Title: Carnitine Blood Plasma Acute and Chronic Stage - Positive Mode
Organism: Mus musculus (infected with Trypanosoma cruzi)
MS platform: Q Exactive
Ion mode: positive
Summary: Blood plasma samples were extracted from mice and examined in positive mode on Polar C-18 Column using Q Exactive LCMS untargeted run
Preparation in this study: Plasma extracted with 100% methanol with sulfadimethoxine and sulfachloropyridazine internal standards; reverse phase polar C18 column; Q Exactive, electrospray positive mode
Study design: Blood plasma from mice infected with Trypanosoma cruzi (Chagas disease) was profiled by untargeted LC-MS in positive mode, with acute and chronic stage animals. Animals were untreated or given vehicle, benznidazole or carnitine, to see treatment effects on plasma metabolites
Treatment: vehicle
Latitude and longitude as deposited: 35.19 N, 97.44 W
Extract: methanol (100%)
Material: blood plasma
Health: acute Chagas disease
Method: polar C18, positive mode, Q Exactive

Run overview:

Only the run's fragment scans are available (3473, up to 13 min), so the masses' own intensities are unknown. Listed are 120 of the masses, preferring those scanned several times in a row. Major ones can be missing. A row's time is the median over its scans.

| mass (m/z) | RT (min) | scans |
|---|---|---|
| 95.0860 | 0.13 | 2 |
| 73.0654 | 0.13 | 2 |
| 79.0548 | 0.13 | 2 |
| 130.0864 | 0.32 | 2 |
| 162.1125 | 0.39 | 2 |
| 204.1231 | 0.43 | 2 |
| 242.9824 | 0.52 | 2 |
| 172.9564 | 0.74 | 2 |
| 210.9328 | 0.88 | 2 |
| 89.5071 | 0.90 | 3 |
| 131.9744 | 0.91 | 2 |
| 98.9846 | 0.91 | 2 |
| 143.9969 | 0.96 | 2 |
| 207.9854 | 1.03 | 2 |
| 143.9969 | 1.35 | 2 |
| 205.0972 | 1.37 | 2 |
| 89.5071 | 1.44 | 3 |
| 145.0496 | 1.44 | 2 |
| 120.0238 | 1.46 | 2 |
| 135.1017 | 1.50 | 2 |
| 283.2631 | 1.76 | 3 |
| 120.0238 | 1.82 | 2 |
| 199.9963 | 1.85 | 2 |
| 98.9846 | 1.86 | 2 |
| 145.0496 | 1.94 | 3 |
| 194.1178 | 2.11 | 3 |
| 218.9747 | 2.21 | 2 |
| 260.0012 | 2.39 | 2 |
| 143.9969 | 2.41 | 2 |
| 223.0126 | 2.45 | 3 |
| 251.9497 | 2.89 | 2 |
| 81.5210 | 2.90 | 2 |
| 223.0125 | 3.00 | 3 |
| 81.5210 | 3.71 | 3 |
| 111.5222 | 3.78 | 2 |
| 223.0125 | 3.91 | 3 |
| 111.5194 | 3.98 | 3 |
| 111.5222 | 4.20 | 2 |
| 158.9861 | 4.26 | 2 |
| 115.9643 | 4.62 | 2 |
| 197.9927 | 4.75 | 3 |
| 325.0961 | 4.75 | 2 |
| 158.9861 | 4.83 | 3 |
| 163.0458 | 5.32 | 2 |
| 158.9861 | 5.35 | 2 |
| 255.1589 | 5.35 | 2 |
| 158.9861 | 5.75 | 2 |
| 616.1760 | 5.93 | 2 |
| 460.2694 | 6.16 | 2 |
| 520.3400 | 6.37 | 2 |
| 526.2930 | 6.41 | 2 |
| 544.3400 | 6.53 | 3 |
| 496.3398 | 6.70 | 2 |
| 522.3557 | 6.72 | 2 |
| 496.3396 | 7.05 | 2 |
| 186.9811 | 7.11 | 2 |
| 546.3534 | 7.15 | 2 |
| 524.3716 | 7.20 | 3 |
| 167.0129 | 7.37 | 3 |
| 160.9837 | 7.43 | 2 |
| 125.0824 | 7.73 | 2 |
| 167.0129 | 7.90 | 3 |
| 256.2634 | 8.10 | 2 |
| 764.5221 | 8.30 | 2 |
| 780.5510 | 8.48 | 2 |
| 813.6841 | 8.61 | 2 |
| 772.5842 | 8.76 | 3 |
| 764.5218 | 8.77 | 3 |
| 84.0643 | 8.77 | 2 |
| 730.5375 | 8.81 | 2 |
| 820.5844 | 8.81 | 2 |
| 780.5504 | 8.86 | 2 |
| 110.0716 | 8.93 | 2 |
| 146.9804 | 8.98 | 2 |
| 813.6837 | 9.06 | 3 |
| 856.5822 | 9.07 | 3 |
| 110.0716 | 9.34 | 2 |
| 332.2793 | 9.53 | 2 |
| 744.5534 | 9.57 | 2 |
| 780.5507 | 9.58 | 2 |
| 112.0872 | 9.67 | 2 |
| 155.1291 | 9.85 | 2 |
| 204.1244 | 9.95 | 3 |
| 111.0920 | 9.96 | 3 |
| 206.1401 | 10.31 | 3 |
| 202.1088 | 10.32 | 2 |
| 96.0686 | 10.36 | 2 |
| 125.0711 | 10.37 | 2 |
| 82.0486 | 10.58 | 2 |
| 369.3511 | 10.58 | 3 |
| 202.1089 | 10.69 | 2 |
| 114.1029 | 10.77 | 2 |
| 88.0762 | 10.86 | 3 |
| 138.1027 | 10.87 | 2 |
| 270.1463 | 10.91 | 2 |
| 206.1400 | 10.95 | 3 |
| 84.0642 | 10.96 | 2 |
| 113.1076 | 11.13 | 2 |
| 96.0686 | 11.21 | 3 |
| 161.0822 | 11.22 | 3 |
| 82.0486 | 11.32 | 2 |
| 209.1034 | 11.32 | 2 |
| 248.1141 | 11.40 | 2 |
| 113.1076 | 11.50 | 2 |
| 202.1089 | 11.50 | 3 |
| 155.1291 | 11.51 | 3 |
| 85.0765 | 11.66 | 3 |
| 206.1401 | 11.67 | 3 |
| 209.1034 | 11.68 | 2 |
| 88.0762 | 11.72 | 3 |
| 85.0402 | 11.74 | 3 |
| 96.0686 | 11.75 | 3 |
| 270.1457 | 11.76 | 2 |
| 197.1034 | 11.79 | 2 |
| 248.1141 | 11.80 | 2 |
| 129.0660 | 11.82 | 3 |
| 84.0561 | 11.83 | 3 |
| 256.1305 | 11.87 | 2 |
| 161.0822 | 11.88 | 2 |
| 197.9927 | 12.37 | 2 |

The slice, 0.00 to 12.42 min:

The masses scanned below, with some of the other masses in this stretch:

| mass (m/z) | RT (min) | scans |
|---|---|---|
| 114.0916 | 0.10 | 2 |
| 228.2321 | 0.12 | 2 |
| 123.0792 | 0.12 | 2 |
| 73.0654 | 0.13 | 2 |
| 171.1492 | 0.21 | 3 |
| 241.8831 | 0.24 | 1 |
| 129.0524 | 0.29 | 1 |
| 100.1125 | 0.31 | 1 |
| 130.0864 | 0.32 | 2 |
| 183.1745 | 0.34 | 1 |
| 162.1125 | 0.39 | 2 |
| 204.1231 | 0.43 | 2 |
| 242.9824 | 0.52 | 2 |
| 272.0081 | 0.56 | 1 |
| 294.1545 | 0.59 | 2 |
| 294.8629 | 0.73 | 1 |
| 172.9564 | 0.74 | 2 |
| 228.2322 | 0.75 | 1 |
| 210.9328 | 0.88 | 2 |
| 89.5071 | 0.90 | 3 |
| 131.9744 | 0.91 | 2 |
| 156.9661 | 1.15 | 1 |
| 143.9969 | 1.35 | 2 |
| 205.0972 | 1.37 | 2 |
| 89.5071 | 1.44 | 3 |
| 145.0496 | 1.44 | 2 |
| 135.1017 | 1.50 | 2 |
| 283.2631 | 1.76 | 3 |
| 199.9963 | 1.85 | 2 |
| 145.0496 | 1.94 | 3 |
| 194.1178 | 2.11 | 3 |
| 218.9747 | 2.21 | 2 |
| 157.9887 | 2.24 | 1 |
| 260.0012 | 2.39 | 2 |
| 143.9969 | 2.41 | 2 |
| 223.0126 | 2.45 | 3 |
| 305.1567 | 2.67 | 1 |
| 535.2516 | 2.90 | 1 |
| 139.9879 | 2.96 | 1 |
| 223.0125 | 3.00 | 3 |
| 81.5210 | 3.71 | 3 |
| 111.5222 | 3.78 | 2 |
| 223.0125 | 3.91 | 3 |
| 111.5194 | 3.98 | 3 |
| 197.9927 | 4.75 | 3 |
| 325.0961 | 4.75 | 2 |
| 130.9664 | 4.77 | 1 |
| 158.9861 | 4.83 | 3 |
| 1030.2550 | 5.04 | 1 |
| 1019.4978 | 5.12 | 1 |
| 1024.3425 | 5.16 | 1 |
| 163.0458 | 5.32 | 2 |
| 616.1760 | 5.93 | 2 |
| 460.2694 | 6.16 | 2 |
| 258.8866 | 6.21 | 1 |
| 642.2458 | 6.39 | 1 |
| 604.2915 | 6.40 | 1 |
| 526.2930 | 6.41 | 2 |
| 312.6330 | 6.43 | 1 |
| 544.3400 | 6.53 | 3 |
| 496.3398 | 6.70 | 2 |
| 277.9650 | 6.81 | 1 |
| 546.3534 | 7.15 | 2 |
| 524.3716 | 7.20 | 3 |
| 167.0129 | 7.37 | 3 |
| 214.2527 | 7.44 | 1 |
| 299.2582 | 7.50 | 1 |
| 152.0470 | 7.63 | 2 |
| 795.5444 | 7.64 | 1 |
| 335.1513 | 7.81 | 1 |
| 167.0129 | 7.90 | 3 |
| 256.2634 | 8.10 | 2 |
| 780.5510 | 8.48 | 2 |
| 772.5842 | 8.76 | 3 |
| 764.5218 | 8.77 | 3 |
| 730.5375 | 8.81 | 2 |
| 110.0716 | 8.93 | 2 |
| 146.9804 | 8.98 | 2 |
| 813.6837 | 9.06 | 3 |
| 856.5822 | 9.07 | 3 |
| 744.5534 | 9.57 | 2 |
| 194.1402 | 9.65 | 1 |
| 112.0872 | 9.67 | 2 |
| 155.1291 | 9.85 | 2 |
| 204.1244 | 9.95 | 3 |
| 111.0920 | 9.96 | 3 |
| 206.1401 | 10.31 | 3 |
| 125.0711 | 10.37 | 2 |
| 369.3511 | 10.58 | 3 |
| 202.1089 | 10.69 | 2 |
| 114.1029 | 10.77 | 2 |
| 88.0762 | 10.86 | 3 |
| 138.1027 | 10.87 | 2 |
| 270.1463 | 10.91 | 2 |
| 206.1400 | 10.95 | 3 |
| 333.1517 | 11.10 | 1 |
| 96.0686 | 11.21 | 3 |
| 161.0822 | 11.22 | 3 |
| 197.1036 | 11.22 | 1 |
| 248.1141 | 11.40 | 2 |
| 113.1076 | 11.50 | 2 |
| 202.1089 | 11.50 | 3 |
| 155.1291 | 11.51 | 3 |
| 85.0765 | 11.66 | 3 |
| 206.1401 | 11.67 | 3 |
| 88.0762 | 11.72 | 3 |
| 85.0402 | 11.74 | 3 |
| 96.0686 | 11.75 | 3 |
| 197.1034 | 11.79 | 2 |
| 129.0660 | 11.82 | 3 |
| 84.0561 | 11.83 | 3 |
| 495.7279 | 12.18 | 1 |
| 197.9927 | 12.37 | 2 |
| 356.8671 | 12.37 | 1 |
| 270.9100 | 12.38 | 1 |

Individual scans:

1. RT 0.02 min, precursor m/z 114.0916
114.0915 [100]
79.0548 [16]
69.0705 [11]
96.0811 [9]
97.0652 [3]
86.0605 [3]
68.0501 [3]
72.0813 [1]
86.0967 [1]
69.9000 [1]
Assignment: The ion is C6H12NO+. (p = 1.00).
Fragment ions:
m/z 68.0501 C4H6N+ (loss of C2H6O)
m/z 69.0705 C5H9+ (loss of CH3NO)
m/z 72.0813 C4H10N+ (loss of C2H2O)
m/z 79.0548 C6H7+ (loss of H2O + NH3)
m/z 86.0605 C4H8NO+ (loss of C2H4)
m/z 86.0967 C5H12N+ (loss of CO)
m/z 96.0811 C6H10N+ (loss of H2O)
m/z 97.0652 C6H9O+ (loss of NH3)
m/z 114.0915 C6H12NO+ (precursor)

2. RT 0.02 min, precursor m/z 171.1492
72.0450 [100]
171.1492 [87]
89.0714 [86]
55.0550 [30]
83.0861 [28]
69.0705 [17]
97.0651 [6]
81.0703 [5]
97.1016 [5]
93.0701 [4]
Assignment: C9H19N2O+; most likely C9H18N2O as [M+H]+. No structure assigned. (p = 0.91).
Chance of each structure for C9H18N2O [M+H]+:
3-Cyclohexyl-1,1-dimethylurea, CN(C)C(=O)NC1CCCCC1: 0.24
other: 0.76
Fragment ions:
m/z 55.0550 C4H7+ (loss of C5H12N2O)
m/z 69.0705 C5H9+ (loss of C4H10N2O)
m/z 72.0450 C3H6NO+ (loss of C6H13N)
m/z 81.0703 C6H9+ (loss of C3H10N2O)
m/z 83.0861 C6H11+ (loss of C3H8N2O)
m/z 89.0714 C3H9N2O+ (loss of C6H10)
m/z 93.0701 C7H9+
m/z 97.0651 C6H9O+ (loss of C3H10N2)
m/z 97.1016 C7H13+ (loss of C2H6N2O)
m/z 171.1492 C9H19N2O+ (precursor)

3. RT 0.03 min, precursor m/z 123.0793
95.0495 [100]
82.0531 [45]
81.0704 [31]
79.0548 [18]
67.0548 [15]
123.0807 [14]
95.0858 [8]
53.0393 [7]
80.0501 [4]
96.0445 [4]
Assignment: The ion is C8H11O+. (p = 0.92).
Fragment ions:
m/z 53.0393 C4H5+ (loss of C4H6O)
m/z 67.0548 C5H7+ (loss of C3H4O)
m/z 79.0548 C6H7+ (loss of C2H4O)
m/z 81.0704 C6H9+ (loss of C2H2O)
m/z 95.0495 C6H7O+ (loss of C2H4)
m/z 95.0858 C7H11+ (loss of CO)
m/z 123.0807 C8H11O+ (precursor)

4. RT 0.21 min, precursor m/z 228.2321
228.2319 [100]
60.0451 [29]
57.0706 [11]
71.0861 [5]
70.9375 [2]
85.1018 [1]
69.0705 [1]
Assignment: C14H30NO+; most likely C14H29NO as [M+H]+. No structure assigned. (p = 0.92).
Chance of each structure for C14H29NO [M+H]+:
N-dodecylacetamide, CCCCCCCCCCCCNC(C)=O: 0.48
other: 0.52
Fragment ions:
m/z 57.0706 C4H9+ (loss of C10H21NO)
m/z 60.0451 C2H6NO+ (loss of C12H24)
m/z 71.0861 C5H11+ (loss of C9H19NO)
m/z 85.1018 C6H13+ (loss of C8H17NO)
m/z 228.2319 C14H30NO+ (precursor)

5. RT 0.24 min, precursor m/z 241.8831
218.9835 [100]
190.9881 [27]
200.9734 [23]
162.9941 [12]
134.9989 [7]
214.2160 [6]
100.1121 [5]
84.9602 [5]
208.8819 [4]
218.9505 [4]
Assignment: Likely inorganic or metal-containing ion. A better scan would help confirm this. (p = 0.70)

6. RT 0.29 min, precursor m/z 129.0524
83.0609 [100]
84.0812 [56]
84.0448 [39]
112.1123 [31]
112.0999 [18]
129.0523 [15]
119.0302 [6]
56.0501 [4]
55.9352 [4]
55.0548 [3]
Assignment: By mass alone: 84.0448 C4H6NO+, 83.0609 C4H7N2+.

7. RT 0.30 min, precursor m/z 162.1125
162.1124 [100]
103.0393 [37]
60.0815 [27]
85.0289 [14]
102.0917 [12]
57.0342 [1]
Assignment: The ion is C7H16NO3+. (p = 1.00).
Fragment ions:
m/z 60.0815 C3H10N+ (loss of C4H6O3)
m/z 85.0289 C4H5O2+
m/z 102.0917 C5H12NO+ (loss of C2H4O2)
m/z 103.0393 C4H7O3+ (loss of C3H9N)
m/z 162.1124 C7H16NO3+ (precursor)

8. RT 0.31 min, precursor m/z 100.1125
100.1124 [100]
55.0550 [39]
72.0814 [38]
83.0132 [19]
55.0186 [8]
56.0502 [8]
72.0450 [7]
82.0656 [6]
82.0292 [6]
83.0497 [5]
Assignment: C6H14N+; most likely C6H13N as [M+H]+. No structure assigned. (p = 0.84).
Fragment ions:
m/z 55.0550 C4H7+ (loss of C2H7N)
m/z 56.0502 C3H6N+ (loss of C3H8)
m/z 72.0814 C4H10N+ (loss of C2H4)
m/z 100.1124 C6H14N+ (precursor)

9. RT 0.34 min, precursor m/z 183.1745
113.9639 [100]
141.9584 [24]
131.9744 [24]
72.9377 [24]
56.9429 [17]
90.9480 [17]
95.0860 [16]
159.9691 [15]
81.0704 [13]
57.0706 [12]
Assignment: C12H23O+; most likely C12H22O as [M+H]+. No structure assigned. Much of the strong signal is not assigned to this ion.

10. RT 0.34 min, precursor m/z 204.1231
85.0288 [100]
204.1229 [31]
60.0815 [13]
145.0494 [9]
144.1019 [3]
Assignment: The ion is C9H18NO4+. (p = 1.00). Likely class: Carboxylic acids and derivatives.
Fragment ions:
m/z 60.0815 C3H10N+ (loss of C6H8O4)
m/z 85.0288 C4H5O2+ (loss of C5H13NO2)
m/z 145.0494 C6H9O4+ (loss of C3H9N)
m/z 204.1229 C9H18NO4+ (precursor)

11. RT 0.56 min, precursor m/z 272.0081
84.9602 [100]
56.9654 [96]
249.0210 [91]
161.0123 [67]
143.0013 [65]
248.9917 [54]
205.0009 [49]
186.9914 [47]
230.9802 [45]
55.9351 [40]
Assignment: No annotation.

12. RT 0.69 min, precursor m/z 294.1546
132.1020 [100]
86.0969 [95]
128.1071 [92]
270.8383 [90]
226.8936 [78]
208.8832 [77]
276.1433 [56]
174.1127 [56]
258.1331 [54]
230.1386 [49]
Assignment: The ion is C12H24NO7+. (p = 0.97). Likely class: Carboxylic acids and derivatives.
Fragment ions:
m/z 86.0969 C5H12N+
m/z 128.1071 C7H14NO+ (loss of C5H10O6)
m/z 132.1020 C6H14NO2+ (loss of C6H10O5)
m/z 174.1127 C8H16NO3+ (loss of C4H8O4)
m/z 230.1386 C11H20NO4+ (loss of CH2O2 + H2O)
m/z 258.1331 C12H20NO5+ (loss of 2 H2O)

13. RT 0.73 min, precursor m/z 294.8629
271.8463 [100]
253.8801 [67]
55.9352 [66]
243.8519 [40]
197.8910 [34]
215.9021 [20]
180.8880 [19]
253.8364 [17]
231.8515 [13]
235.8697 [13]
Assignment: Likely inorganic or metal-containing ion. (p = 0.80)

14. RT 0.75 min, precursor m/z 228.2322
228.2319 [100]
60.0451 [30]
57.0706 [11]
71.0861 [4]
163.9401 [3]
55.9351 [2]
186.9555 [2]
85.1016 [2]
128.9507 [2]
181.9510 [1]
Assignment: C14H30NO+; most likely C14H29NO as [M+H]+. No structure assigned. (p = 0.94).
Chance of each structure for C14H29NO [M+H]+:
N-dodecylacetamide, CCCCCCCCCCCCNC(C)=O: 0.48
other: 0.52
Fragment ions:
m/z 57.0706 C4H9+ (loss of C10H21NO)
m/z 60.0451 C2H6NO+ (loss of C12H24)
m/z 71.0861 C5H11+ (loss of C9H19NO)
m/z 85.1016 C6H13+ (loss of C8H17NO)
m/z 228.2319 C14H30NO+ (precursor)

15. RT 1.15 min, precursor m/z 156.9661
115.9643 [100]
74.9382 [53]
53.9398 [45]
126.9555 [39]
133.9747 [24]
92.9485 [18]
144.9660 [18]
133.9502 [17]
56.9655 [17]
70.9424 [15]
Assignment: Likely inorganic or metal-containing ion. (p = 0.80)

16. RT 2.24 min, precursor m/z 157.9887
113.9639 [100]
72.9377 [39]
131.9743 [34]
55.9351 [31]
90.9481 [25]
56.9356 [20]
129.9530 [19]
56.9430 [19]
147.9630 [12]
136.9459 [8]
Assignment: Likely inorganic or metal-containing ion. (p = 0.80)

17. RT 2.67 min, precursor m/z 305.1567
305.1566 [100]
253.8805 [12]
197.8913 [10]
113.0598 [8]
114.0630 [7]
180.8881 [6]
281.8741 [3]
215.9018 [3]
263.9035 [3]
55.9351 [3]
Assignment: The ion is C12H26NaO7+. This ion alone may not settle the call.

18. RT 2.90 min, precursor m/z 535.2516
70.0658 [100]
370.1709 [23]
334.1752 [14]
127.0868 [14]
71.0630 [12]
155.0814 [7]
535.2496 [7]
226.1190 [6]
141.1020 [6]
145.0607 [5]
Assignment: C24H35N6O8+; most likely C24H34N6O8 as [M+H]+. No structure assigned. (p = 0.90). Likely class: Polypeptides.
Chance of each structure for C24H34N6O8 [M+H]+:
CC(NC(=O)C1CCCN1C(=O)CNC(=O)CNC(=O)C(N)CO)C(=O)NC(Cc1ccccc1)C(=O)O (in silico): 0.15
other: 0.85
Fragment ions:
m/z 70.0658 C4H8N+
m/z 127.0868 C6H11N2O+
m/z 141.1020 C7H13N2O+
m/z 145.0607 C5H9N2O3+
m/z 155.0814 C7H11N2O2+
m/z 226.1190 C10H16N3O3+
m/z 535.2496 C24H35N6O8+ (precursor)

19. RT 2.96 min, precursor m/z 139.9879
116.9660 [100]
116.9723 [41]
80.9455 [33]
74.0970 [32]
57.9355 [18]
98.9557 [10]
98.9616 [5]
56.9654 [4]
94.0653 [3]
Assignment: Likely inorganic or metal-containing ion. (p = 0.80)

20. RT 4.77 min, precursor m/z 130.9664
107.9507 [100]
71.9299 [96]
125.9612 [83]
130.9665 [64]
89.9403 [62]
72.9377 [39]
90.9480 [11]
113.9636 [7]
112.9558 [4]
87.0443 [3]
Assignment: Likely inorganic or metal-containing ion. (p = 0.80)

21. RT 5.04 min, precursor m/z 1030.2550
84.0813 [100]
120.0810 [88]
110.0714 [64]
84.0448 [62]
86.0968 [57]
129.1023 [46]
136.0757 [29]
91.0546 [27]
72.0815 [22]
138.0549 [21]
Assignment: By mass alone: 120.0810 C8H10N+, 110.0714 C5H8N3+, 91.0546 C7H7+, 86.0968 C5H12N+, 84.0813 C5H10N+, 84.0448 C4H6NO+, 72.0815 C4H10N+.

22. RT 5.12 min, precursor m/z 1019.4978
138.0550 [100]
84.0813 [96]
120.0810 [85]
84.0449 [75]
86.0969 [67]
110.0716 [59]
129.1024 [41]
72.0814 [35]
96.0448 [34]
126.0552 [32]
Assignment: By mass alone: 126.0552 C6H8NO2+, 120.0810 C8H10N+, 110.0716 C5H8N3+, 96.0448 C5H6NO+, 86.0969 C5H12N+, 84.0813 C5H10N+, 84.0449 C4H6NO+, 72.0814 C4H10N+.

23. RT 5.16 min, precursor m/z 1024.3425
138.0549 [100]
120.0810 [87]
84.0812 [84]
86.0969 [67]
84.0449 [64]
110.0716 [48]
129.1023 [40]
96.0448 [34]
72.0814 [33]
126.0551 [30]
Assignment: By mass alone: 120.0810 C8H10N+, 110.0716 C5H8N3+, 96.0448 C5H6NO+, 86.0969 C5H12N+, 84.0812 C5H10N+, 84.0449 C4H6NO+, 72.0814 C4H10N+.

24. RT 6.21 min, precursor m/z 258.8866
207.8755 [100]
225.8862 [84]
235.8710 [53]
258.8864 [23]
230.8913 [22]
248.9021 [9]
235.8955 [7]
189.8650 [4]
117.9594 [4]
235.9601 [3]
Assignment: Probably not a sample metabolite as such: iron adduct ion, Fe2C4H5NO5+. (p = 0.76)

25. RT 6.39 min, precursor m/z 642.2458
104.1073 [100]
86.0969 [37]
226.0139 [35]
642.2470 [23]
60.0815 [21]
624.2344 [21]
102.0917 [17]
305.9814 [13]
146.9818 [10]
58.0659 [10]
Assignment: By mass alone: 104.1073 C5H14NO+, 102.0917 C5H12NO+, 86.0969 C5H12N+, 60.0815 C3H10N+, 58.0659 C3H8N+.

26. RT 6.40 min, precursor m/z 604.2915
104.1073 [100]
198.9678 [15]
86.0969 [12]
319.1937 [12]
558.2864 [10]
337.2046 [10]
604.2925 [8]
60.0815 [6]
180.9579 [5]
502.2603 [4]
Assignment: Losses from the precursor: CH2O2 to 558.2864. By mass alone: 104.1073 C5H14NO+, 86.0969 C5H12N+, 60.0815 C3H10N+. Tentative formulas, best first: C30H47NNaO8S+, score 0.11.

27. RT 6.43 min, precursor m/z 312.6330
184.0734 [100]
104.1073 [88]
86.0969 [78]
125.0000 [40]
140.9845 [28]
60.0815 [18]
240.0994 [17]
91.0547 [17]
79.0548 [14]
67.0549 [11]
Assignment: By mass alone: 104.1073 C5H14NO+, 91.0547 C7H7+, 86.0969 C5H12N+, 79.0548 C6H7+, 67.0549 C5H7+, 60.0815 C3H10N+.

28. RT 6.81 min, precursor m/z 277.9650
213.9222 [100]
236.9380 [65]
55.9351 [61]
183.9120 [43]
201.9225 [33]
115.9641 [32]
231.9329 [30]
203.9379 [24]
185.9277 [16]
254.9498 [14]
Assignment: Likely inorganic or metal-containing ion. (p = 0.80)

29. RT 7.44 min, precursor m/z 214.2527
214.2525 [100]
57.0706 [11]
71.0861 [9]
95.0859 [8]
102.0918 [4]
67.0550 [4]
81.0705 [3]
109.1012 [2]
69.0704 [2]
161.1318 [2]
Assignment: The ion is C14H32N+.

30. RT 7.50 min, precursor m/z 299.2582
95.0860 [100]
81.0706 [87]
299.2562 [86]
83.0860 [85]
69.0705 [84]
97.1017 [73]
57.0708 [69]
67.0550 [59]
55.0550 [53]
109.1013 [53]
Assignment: [M+H-H2O]+, C18H36O4, CCCCCCCCC(O)C(O)CCCCCCCC(=O)O, 9,10-Dihydroxystearic acid [level 2] Lipid shorthand: FA 18:0;O2. The spectrum does not place double bonds or branches.
Fragment ions:
m/z 55.0550 C4H7+
m/z 57.0708 C4H9+
m/z 67.0550 C5H7+
m/z 69.0705 C5H9+
m/z 81.0706 C6H9+
m/z 83.0860 C6H11+
m/z 95.0860 C7H11+
m/z 97.1017 C7H13+
m/z 109.1013 C8H13+ (loss of C10H22O3)
m/z 299.2562 C18H35O3+ (precursor)

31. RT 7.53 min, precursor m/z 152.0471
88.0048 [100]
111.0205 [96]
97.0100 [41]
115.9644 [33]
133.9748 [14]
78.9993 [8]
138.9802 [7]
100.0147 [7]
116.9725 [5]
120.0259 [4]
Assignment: The ion is C6H11KNO+. This ion alone may not settle the call. Much of the strong signal is not assigned to this ion.

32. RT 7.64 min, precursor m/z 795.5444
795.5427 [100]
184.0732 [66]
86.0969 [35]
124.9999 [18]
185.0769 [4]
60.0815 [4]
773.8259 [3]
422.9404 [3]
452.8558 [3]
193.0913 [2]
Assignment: By mass alone: 86.0969 C5H12N+, 60.0815 C3H10N+.

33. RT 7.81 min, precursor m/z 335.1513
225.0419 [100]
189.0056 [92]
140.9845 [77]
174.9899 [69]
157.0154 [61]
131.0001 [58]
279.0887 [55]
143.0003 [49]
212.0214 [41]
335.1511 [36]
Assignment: Probably not a sample metabolite as such: nickel adduct ion, NiC18H29O2+. (p = 0.88)

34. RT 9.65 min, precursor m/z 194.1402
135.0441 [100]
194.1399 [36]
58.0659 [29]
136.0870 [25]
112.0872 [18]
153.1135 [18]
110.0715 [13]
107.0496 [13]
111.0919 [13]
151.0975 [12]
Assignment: Best ion formula, uncertain: C9H16N5+. (p = 0.83).
Fragment ions:
m/z 58.0659 C3H8N+ (loss of C6H8N4)
m/z 110.0715 C5H8N3+ (loss of C4H8N2)
m/z 111.0919 C6H11N2+ (loss of C3H5N3)
m/z 112.0872 C5H10N3+ (loss of C4H6N2)
m/z 136.0870 C7H10N3+ (loss of C2H6N2)
m/z 151.0975 C7H11N4+ (loss of C2H5N)
m/z 153.1135 C7H13N4+ (loss of C2H3N)
m/z 194.1399 C9H16N5+ (precursor)

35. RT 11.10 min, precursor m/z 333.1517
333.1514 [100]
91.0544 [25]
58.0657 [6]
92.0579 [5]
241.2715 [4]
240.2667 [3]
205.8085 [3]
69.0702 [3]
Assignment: By mass alone: 91.0544 C7H7+, 69.0702 C5H9+, 58.0657 C3H8N+.

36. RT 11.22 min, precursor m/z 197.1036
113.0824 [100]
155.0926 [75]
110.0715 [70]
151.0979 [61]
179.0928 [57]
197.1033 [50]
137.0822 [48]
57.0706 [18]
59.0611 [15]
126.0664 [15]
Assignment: Best ion formula, uncertain: C8H13N4O2+. (p = 0.77).
Fragment ions:
m/z 57.0706 C4H9+ (loss of C4H4N4O2)
m/z 59.0611 C2H7N2+ (loss of C6H6N2O2)
m/z 110.0715 C5H8N3+ (loss of C3H5NO2)
m/z 113.0824 C4H9N4+ (loss of C4H4O2)
m/z 126.0664 C5H8N3O+ (loss of C3H5NO)
m/z 137.0822 C6H9N4+ (loss of C2H4O2)
m/z 151.0979 C7H11N4+ (loss of CH2O2)
m/z 155.0926 C6H11N4O+ (loss of C2H2O)
m/z 179.0928 C8H11N4O+ (loss of H2O)
m/z 197.1033 C8H13N4O2+ (precursor)

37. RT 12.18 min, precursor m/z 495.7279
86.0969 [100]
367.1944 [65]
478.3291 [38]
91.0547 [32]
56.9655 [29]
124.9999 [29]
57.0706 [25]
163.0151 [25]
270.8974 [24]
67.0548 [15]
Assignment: By mass alone: 91.0547 C7H7+, 86.0969 C5H12N+, 67.0548 C5H7+, 57.0706 C4H9+.

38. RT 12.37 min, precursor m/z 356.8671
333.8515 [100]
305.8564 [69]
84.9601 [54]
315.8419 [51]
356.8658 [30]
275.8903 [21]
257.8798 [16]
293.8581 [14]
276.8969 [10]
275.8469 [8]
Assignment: Likely inorganic or metal-containing ion. (p = 0.80)

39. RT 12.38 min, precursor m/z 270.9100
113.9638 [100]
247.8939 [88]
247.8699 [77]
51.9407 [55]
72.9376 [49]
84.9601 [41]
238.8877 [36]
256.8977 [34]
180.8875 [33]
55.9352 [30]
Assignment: Likely inorganic or metal-containing ion. (p = 0.80)

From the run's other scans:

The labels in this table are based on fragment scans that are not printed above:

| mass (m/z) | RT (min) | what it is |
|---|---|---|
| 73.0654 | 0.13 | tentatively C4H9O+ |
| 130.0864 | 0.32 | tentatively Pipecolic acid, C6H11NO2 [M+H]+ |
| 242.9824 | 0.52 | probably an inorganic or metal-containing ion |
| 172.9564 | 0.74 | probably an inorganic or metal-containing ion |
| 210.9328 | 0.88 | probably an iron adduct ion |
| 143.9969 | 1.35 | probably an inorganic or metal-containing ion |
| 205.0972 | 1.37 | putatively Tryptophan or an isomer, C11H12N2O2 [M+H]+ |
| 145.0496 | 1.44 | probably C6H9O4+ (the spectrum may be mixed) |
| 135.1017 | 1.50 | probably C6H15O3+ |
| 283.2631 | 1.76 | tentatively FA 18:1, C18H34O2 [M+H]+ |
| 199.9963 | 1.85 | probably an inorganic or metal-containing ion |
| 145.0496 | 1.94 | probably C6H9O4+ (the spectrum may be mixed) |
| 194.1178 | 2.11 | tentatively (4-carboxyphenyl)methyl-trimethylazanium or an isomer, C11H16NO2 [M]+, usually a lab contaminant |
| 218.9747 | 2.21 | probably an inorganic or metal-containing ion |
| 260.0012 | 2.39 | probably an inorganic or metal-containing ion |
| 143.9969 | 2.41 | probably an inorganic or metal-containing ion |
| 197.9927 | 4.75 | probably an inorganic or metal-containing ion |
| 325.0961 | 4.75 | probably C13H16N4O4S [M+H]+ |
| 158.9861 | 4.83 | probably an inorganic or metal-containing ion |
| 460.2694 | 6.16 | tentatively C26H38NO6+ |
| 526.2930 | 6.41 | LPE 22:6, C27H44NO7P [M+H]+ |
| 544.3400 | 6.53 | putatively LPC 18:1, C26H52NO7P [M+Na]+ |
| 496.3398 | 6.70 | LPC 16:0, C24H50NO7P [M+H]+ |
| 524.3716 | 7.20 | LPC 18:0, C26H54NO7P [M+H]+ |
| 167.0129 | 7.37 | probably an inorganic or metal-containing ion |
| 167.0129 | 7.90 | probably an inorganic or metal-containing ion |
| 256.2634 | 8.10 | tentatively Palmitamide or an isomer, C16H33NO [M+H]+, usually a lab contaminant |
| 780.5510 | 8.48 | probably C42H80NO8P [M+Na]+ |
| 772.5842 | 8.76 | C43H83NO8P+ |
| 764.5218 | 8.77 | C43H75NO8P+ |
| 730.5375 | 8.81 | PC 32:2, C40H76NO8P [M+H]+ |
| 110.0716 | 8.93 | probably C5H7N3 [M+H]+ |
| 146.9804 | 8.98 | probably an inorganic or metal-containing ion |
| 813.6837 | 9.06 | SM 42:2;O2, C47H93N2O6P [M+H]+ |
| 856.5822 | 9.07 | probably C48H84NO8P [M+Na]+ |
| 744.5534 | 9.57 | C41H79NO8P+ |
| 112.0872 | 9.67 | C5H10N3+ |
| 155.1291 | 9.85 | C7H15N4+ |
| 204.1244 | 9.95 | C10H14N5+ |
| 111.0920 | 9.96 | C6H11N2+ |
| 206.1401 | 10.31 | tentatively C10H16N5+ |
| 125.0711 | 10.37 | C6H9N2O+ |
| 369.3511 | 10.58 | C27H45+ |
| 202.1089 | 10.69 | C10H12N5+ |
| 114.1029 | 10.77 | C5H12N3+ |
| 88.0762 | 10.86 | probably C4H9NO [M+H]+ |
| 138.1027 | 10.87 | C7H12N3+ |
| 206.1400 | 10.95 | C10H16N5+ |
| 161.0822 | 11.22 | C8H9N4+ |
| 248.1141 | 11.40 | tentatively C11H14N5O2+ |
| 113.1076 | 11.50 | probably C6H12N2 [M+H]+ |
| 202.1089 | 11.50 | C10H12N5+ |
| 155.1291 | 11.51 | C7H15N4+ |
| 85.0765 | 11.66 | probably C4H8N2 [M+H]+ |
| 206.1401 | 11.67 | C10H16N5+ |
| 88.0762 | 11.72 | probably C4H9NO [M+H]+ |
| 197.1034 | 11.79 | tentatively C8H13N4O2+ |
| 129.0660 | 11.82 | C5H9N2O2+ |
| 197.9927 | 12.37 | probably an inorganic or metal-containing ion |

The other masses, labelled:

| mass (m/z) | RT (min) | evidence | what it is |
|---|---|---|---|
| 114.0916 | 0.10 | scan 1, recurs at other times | C6H12NO+ (perhaps background, or a peak's tail) |
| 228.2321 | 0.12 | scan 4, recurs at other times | probably C14H29NO [M+H]+ (perhaps background, or a peak's tail) |
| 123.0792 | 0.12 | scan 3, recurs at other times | C8H11O+ (perhaps background, or a peak's tail) |
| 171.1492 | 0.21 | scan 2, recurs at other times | probably C9H18N2O [M+H]+ (perhaps background, or a peak's tail) |
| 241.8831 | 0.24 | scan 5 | probably an inorganic or metal-containing ion |
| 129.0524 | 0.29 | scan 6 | no label |
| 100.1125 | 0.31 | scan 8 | probably C6H13N [M+H]+ |
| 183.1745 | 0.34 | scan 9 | probably C12H22O [M+H]+ (the spectrum may be mixed) |
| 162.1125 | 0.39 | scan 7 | C7H16NO3+ |
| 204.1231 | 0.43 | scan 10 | C9H18NO4+ |
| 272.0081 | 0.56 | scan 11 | no label |
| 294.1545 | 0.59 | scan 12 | C12H24NO7+ |
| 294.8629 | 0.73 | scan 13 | probably an inorganic or metal-containing ion |
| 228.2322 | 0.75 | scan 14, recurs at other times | probably C14H29NO [M+H]+ (perhaps background, or a peak's tail) |
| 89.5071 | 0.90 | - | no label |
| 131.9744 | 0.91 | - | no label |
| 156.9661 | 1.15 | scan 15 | probably an inorganic or metal-containing ion |
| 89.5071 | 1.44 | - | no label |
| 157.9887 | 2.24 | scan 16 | probably an inorganic or metal-containing ion |
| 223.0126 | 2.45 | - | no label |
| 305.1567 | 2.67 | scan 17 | probably C12H26NaO7+ |
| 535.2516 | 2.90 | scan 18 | probably C24H34N6O8 [M+H]+ |
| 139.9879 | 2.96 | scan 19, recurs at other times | probably an inorganic or metal-containing ion (perhaps background, or a peak's tail) |
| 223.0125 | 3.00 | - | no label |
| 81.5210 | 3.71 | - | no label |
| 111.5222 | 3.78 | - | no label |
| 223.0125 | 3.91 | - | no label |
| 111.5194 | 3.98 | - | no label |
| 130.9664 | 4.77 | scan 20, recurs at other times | probably an inorganic or metal-containing ion (perhaps background, or a peak's tail) |
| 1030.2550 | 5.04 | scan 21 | no label |
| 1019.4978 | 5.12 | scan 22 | no label |
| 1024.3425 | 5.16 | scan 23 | no label |
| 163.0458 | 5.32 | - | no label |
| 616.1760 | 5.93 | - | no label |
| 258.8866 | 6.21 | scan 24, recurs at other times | probably an iron adduct ion (perhaps background, or a peak's tail) |
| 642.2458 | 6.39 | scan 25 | no label |
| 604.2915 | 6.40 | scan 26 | no label |
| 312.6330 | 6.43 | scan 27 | no label |
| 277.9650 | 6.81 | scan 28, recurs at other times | probably an inorganic or metal-containing ion (perhaps background, or a peak's tail) |
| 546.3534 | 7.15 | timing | probably [M+Na]+ of the molecule that gives 524.3716 (LPC 18:0) |
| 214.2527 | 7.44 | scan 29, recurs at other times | probably C14H32N+ (perhaps background, or a peak's tail) |
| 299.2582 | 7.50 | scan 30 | putatively 9,10-Dihydroxystearic acid or an isomer, C18H36O4 [M+H-H2O]+ |
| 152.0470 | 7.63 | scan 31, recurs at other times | probably C6H11KNO+ (the spectrum may be mixed) (perhaps background, or a peak's tail) |
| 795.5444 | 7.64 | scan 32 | no label |
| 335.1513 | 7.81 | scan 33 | probably a nickel adduct ion |
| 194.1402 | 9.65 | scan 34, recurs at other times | tentatively C9H16N5+ (perhaps background, or a peak's tail) |
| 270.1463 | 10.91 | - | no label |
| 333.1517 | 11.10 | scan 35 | no label |
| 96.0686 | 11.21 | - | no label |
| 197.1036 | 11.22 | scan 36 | tentatively C8H13N4O2+ |
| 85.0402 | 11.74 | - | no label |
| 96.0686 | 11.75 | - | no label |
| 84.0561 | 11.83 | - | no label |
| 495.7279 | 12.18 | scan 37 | no label |
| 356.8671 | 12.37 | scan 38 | probably an inorganic or metal-containing ion |
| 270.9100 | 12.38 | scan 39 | probably an inorganic or metal-containing ion |

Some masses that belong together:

- At 7.20 min, 2 masses probably come from one molecule, LPC 18:0 (C26H54NO7P): 524.3716 [M+H]+ and 546.3534 [M+Na]+.